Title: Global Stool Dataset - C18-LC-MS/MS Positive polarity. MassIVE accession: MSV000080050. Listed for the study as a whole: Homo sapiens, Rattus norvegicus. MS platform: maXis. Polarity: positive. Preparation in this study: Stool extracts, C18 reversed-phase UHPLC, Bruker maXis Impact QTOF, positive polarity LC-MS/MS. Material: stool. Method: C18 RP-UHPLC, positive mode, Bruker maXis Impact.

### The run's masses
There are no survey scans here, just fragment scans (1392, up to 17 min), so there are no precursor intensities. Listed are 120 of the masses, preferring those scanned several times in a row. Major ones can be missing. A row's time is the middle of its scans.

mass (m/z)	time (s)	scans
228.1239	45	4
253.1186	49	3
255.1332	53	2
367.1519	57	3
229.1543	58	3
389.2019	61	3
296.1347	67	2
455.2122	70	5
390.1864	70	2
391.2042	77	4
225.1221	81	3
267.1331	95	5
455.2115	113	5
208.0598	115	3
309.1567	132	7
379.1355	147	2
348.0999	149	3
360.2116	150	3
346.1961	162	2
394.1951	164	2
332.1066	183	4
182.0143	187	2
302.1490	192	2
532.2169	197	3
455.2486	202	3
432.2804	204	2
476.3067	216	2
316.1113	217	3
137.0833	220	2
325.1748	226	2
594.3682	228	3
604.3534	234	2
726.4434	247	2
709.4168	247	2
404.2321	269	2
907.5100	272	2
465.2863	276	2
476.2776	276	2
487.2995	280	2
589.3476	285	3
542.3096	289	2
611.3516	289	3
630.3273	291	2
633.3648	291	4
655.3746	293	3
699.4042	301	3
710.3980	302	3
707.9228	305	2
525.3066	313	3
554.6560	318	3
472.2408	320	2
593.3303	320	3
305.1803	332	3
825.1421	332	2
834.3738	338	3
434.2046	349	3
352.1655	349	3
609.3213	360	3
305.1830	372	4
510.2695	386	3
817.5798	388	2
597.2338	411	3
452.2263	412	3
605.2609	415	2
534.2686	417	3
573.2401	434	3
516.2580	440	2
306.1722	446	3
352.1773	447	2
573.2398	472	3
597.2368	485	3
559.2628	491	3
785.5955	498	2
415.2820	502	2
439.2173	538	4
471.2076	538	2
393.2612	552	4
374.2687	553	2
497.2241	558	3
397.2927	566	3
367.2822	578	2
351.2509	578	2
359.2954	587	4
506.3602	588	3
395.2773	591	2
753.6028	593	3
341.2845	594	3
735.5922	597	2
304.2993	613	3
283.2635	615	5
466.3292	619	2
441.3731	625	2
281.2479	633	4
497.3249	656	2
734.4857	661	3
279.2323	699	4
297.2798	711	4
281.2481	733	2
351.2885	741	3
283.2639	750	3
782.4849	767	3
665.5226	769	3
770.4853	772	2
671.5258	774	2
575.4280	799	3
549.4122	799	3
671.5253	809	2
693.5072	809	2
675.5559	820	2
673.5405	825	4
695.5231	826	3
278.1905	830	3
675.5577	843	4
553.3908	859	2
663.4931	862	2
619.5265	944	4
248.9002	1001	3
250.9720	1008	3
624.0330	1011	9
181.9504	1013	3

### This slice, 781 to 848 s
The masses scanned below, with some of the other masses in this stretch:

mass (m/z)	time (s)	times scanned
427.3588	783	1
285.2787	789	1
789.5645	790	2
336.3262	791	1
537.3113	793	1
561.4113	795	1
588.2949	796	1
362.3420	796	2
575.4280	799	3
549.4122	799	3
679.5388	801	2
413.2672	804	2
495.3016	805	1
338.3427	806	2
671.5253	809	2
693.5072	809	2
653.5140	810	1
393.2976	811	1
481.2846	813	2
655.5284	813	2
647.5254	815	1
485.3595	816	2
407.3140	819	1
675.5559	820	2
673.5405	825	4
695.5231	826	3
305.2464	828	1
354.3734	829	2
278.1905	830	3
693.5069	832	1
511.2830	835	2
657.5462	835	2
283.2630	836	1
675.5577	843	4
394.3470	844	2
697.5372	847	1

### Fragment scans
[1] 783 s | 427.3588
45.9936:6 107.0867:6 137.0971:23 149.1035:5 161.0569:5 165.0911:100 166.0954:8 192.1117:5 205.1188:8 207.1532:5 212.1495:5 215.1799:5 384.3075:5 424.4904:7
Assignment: Best ion formula, uncertain: C29H47O2+. Estimated probability 0.57. Class: Prenol lipids.
Fragment ions:
m/z 215.1799 C16H23+
m/z 165.0911 C10H13O2+

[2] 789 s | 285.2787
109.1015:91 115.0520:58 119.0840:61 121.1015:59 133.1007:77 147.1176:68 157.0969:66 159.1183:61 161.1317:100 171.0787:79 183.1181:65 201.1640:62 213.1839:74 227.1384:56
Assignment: Best ion formula, uncertain: C18H37O2+. Some main peaks are unassigned, so the spectrum may be mixed.

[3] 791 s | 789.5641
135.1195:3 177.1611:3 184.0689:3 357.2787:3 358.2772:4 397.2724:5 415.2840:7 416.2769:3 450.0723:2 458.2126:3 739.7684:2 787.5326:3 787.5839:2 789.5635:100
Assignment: Best ion formula, uncertain: C48H78NaO7+. This scan alone may not settle the call.

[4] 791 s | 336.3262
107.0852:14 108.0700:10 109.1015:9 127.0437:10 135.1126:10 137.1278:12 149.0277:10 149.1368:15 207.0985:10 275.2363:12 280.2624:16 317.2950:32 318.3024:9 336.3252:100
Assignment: Best ion formula, uncertain: C22H42NO+. This scan alone may not settle the call.

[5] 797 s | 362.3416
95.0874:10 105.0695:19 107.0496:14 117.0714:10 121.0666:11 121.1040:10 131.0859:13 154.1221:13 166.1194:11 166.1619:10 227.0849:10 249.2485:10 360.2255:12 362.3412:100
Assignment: Best ion formula, uncertain: C24H44NO+.

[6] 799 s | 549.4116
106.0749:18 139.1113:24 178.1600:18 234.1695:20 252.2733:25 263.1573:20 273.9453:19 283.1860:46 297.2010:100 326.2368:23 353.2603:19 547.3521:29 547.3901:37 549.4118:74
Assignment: Unassigned.

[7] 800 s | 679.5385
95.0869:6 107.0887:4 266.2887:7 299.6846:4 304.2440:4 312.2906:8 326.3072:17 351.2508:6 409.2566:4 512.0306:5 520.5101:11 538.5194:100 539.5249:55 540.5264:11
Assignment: A weak lead: PE-Cer 34:0;O3, C36H75N2O7P, [M+H]+. Estimated probability 0.59.
Fragment ions:
m/z 538.5194 C34H68NO3+
m/z 520.5101 C34H66NO2+
m/z 312.2906 C19H38NO2+

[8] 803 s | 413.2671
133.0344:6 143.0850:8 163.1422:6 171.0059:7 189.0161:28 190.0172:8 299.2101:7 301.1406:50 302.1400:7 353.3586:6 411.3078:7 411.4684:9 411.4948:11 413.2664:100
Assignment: [M+Na]+ of C24H38O4; a weak lead is Diisooctyl phthalate, CC(C)CCCCCOC(=O)c1ccccc1C(=O)OCCCCCC(C)C or something close to it.

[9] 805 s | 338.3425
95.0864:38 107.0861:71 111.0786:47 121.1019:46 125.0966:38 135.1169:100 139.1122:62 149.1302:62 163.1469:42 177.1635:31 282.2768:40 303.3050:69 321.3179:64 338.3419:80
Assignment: A weak lead: FA 22:1 amide, C22H43NO, [M+H]+. Estimated probability 0.64.
Fragment ions:
m/z 338.3419 C22H44NO+ precursor
m/z 303.3050 C22H39+ loss of H2O + NH3
m/z 177.1635 C13H21+
m/z 163.1469 C12H19+
m/z 139.1122 C9H15O+
m/z 135.1169 C10H15+
m/z 125.0966 C8H13O+
m/z 121.1019 C9H13+
m/z 107.0861 C8H11+
m/z 95.0864 C7H11+

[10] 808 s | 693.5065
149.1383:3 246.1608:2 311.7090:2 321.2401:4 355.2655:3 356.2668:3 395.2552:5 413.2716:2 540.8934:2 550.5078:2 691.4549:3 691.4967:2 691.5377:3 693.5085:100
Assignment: The ion is C42H70NaO6+. Another ion of the same compound would help confirm this.

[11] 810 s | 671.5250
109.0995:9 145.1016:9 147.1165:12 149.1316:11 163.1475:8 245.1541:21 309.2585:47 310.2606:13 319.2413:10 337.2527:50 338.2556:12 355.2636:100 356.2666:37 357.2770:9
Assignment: [M+H]+ of C42H70O6. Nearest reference: *OC1CCC2(C)C(C1)CC(O)C1C2CC(O)C2(C)C(C(C)CCC(=O)O)CCC12 with * = one 18:2 acyl chain; the fit is partial.
Fragment ions:
m/z 357.2770 C24H37O2+
m/z 355.2636 C24H35O2+
m/z 337.2527 C24H33O+
m/z 319.2413 C24H31+
m/z 245.1541 C16H21O2+
m/z 163.1475 C12H19+
m/z 149.1316 C11H17+
m/z 147.1165 C11H15+
m/z 145.1016 C11H13+

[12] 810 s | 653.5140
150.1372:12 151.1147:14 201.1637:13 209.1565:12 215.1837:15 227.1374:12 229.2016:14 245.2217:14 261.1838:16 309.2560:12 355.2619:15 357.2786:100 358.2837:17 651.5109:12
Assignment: Best ion formula, uncertain: C42H69O5+. Estimated probability 0.80.
Candidates for C42H68O5 [M+H]+, with the chance of each:
CCC=CCC=CCC=CCCCCCCCC(=O)OC1CCC2(C)C(CCC3C2CC(O)C2(C)C(C(C)CCC(=O)O)CCC32)C1: 21%
none of these: 79%
Fragment ions:
m/z 357.2786 C24H37O2+
m/z 355.2619 C24H35O2+
m/z 309.2560 C23H33+
m/z 261.1838 C17H25O2+
m/z 201.1637 C15H21+

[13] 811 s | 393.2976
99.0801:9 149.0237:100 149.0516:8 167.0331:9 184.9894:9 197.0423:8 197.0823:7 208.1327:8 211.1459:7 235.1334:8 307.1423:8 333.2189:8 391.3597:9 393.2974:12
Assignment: Best ion formula, uncertain: C24H41O4+. This scan alone may not settle the call. Estimated probability 0.69.
Fragment ions:
m/z 393.2974 C24H41O4+ precursor
m/z 235.1334 C14H19O3+
m/z 167.0331 C8H7O4+
m/z 149.0237 C8H5O3+
m/z 99.0801 C6H11O+

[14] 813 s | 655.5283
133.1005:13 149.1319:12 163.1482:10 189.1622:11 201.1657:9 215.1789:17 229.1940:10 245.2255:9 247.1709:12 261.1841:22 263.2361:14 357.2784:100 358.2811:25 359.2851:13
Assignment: Fragments with one fitting formula: 163.1482 C12H19+, 149.1319 C11H17+, 133.1005 C10H13+.

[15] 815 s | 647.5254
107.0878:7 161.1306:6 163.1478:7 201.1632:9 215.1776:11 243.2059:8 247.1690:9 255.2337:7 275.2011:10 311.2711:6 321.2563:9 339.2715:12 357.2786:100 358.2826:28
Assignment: Fragments with one fitting formula: 163.1478 C12H19+.

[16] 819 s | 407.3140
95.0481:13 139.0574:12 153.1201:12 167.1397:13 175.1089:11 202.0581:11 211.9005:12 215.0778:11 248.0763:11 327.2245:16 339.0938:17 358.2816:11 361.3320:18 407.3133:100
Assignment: The ion is C23H44NaO4+. Another ion of the same compound would help confirm this.

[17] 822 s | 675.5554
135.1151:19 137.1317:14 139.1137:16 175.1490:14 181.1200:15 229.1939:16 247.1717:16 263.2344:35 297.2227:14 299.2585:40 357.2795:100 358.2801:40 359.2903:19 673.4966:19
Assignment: Best ion formula, uncertain: C42H75O6+. Estimated probability 0.80.
Fragment ions:
m/z 357.2795 C24H37O2+
m/z 299.2585 C18H35O3+
m/z 297.2227 C21H29O+
m/z 229.1939 C17H25+
m/z 175.1490 C13H19+
m/z 137.1317 C10H17+

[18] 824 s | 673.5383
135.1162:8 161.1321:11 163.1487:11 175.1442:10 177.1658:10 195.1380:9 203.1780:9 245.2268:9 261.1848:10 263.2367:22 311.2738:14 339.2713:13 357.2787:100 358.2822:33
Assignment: [M+H]+ of C42H72O6; a weak lead is CCCCCCCCC=CCCCCCCCC(=O)OC1CCC2(C)C(C1)CC(O)C1C2CC(O)C2(C)C(C(C)CCC(=O)O)CCC12 or something close to it. Estimated probability 0.55.
Fragment ions:
m/z 357.2787 C24H37O2+
m/z 311.2738 C23H35+
m/z 263.2367 C18H31O+
m/z 261.1848 C17H25O2+
m/z 245.2268 C18H29+
m/z 203.1780 C15H23+
m/z 195.1380 C12H19O2+
m/z 163.1487 C12H19+
m/z 161.1321 C12H17+
m/z 135.1162 C10H15+

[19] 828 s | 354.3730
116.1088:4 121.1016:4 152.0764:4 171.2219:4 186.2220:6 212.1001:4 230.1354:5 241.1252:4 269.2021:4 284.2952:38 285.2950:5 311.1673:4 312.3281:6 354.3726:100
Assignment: Ion C23H48NO+, likely [M+H]+ of C23H47NO; structure open. Estimated probability 0.78.
Fragment ions:
m/z 354.3726 C23H48NO+ precursor
m/z 284.2952 C18H38NO+ loss of C5H10
m/z 186.2220 C12H28N+
m/z 121.1016 C9H13+

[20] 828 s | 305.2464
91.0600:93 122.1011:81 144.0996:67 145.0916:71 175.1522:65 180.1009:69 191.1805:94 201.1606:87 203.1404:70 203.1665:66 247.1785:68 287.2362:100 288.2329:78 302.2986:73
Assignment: Best ion formula, uncertain: C20H33O2+. Some main peaks are unassigned, so the spectrum may be mixed.

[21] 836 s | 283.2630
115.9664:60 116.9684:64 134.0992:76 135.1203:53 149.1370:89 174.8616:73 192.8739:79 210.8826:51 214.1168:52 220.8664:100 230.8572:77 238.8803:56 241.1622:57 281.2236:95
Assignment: Best ion formula, uncertain: C18H35O2+. Some main peaks are unassigned, so the spectrum may be mixed.

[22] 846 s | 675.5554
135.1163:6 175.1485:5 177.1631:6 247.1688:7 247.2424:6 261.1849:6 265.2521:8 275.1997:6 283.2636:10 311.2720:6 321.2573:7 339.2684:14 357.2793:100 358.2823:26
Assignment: The ion is C42H75O6+. Estimated probability 0.90. Class: Steroids and steroid derivatives.
Fragment ions:
m/z 357.2793 C24H37O2+
m/z 339.2684 C24H35O+
m/z 321.2573 C24H33+
m/z 311.2720 C23H35+
m/z 283.2636 C18H35O2+
m/z 275.1997 C18H27O2+
m/z 265.2521 C18H33O+
m/z 261.1849 C17H25O2+
m/z 247.2424 C18H31+
m/z 247.1688 C16H23O2+
m/z 177.1631 C13H21+
m/z 175.1485 C13H19+
m/z 135.1163 C10H15+

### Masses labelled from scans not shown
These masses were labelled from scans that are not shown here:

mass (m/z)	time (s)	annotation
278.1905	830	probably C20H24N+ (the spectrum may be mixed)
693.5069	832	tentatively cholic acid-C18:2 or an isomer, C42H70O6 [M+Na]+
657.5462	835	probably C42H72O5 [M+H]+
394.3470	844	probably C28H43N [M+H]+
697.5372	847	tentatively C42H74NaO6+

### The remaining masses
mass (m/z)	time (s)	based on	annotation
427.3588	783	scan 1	tentatively C29H47O2+
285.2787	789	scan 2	tentatively C18H37O2+ (the spectrum may be mixed)
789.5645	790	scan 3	tentatively C48H78NaO7+
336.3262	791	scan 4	tentatively C22H42NO+
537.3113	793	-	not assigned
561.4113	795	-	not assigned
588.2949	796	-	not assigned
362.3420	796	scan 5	tentatively C24H44NO+
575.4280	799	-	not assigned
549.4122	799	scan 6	not assigned
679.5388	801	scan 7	tentatively PE-Cer 34:0;O3, C36H75N2O7P [M+H]+
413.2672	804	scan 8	tentatively Diisooctyl phthalate or an isomer, C24H38O4 [M+Na]+, usually a lab contaminant
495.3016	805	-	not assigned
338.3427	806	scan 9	tentatively FA 22:1 amide, C22H43NO [M+H]+, usually a lab contaminant
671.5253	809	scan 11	probably C42H70O6 [M+H]+
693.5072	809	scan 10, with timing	probably [M+Na]+ of the molecule that gives 671.5253 (C42H70O6)
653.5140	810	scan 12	tentatively C42H69O5+
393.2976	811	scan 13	tentatively C24H41O4+
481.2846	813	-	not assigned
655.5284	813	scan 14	not assigned
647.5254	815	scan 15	not assigned
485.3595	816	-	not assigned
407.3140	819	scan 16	probably C23H44NaO4+
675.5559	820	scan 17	tentatively C42H75O6+
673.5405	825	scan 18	tentatively CCCCCCCCC=CCCCCCCCC(=O)OC1CCC2(C)C(C1)CC(O)C1C2CC(O)C2(C)C(C(C)CCC(=O)O)CCC12 or an isomer, C42H72O6 [M+H]+
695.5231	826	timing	probably [M+Na]+ of the molecule that gives 673.5405 (C42H72O6)
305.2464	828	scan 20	tentatively C20H33O2+ (the spectrum may be mixed)
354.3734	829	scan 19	probably C23H47NO [M+H]+
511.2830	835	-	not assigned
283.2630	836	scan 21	tentatively C18H35O2+ (the spectrum may be mixed)
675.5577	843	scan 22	C42H75O6+

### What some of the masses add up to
- At 809 s, 2 masses probably come from one molecule, C42H70O6: 671.5253 [M+H]+ and 693.5072 [M+Na]+.
- At 825 s, 2 masses probably come from one molecule, tentatively CCCCCCCCC=CCCCCCCCC(=O)OC1CCC2(C)C(C1)CC(O)C1C2CC(O)C2(C)C(C(C)CCC(=O)O)CCC12 or an isomer (C42H72O6): 673.5405 [M+H]+ and 695.5231 [M+Na]+.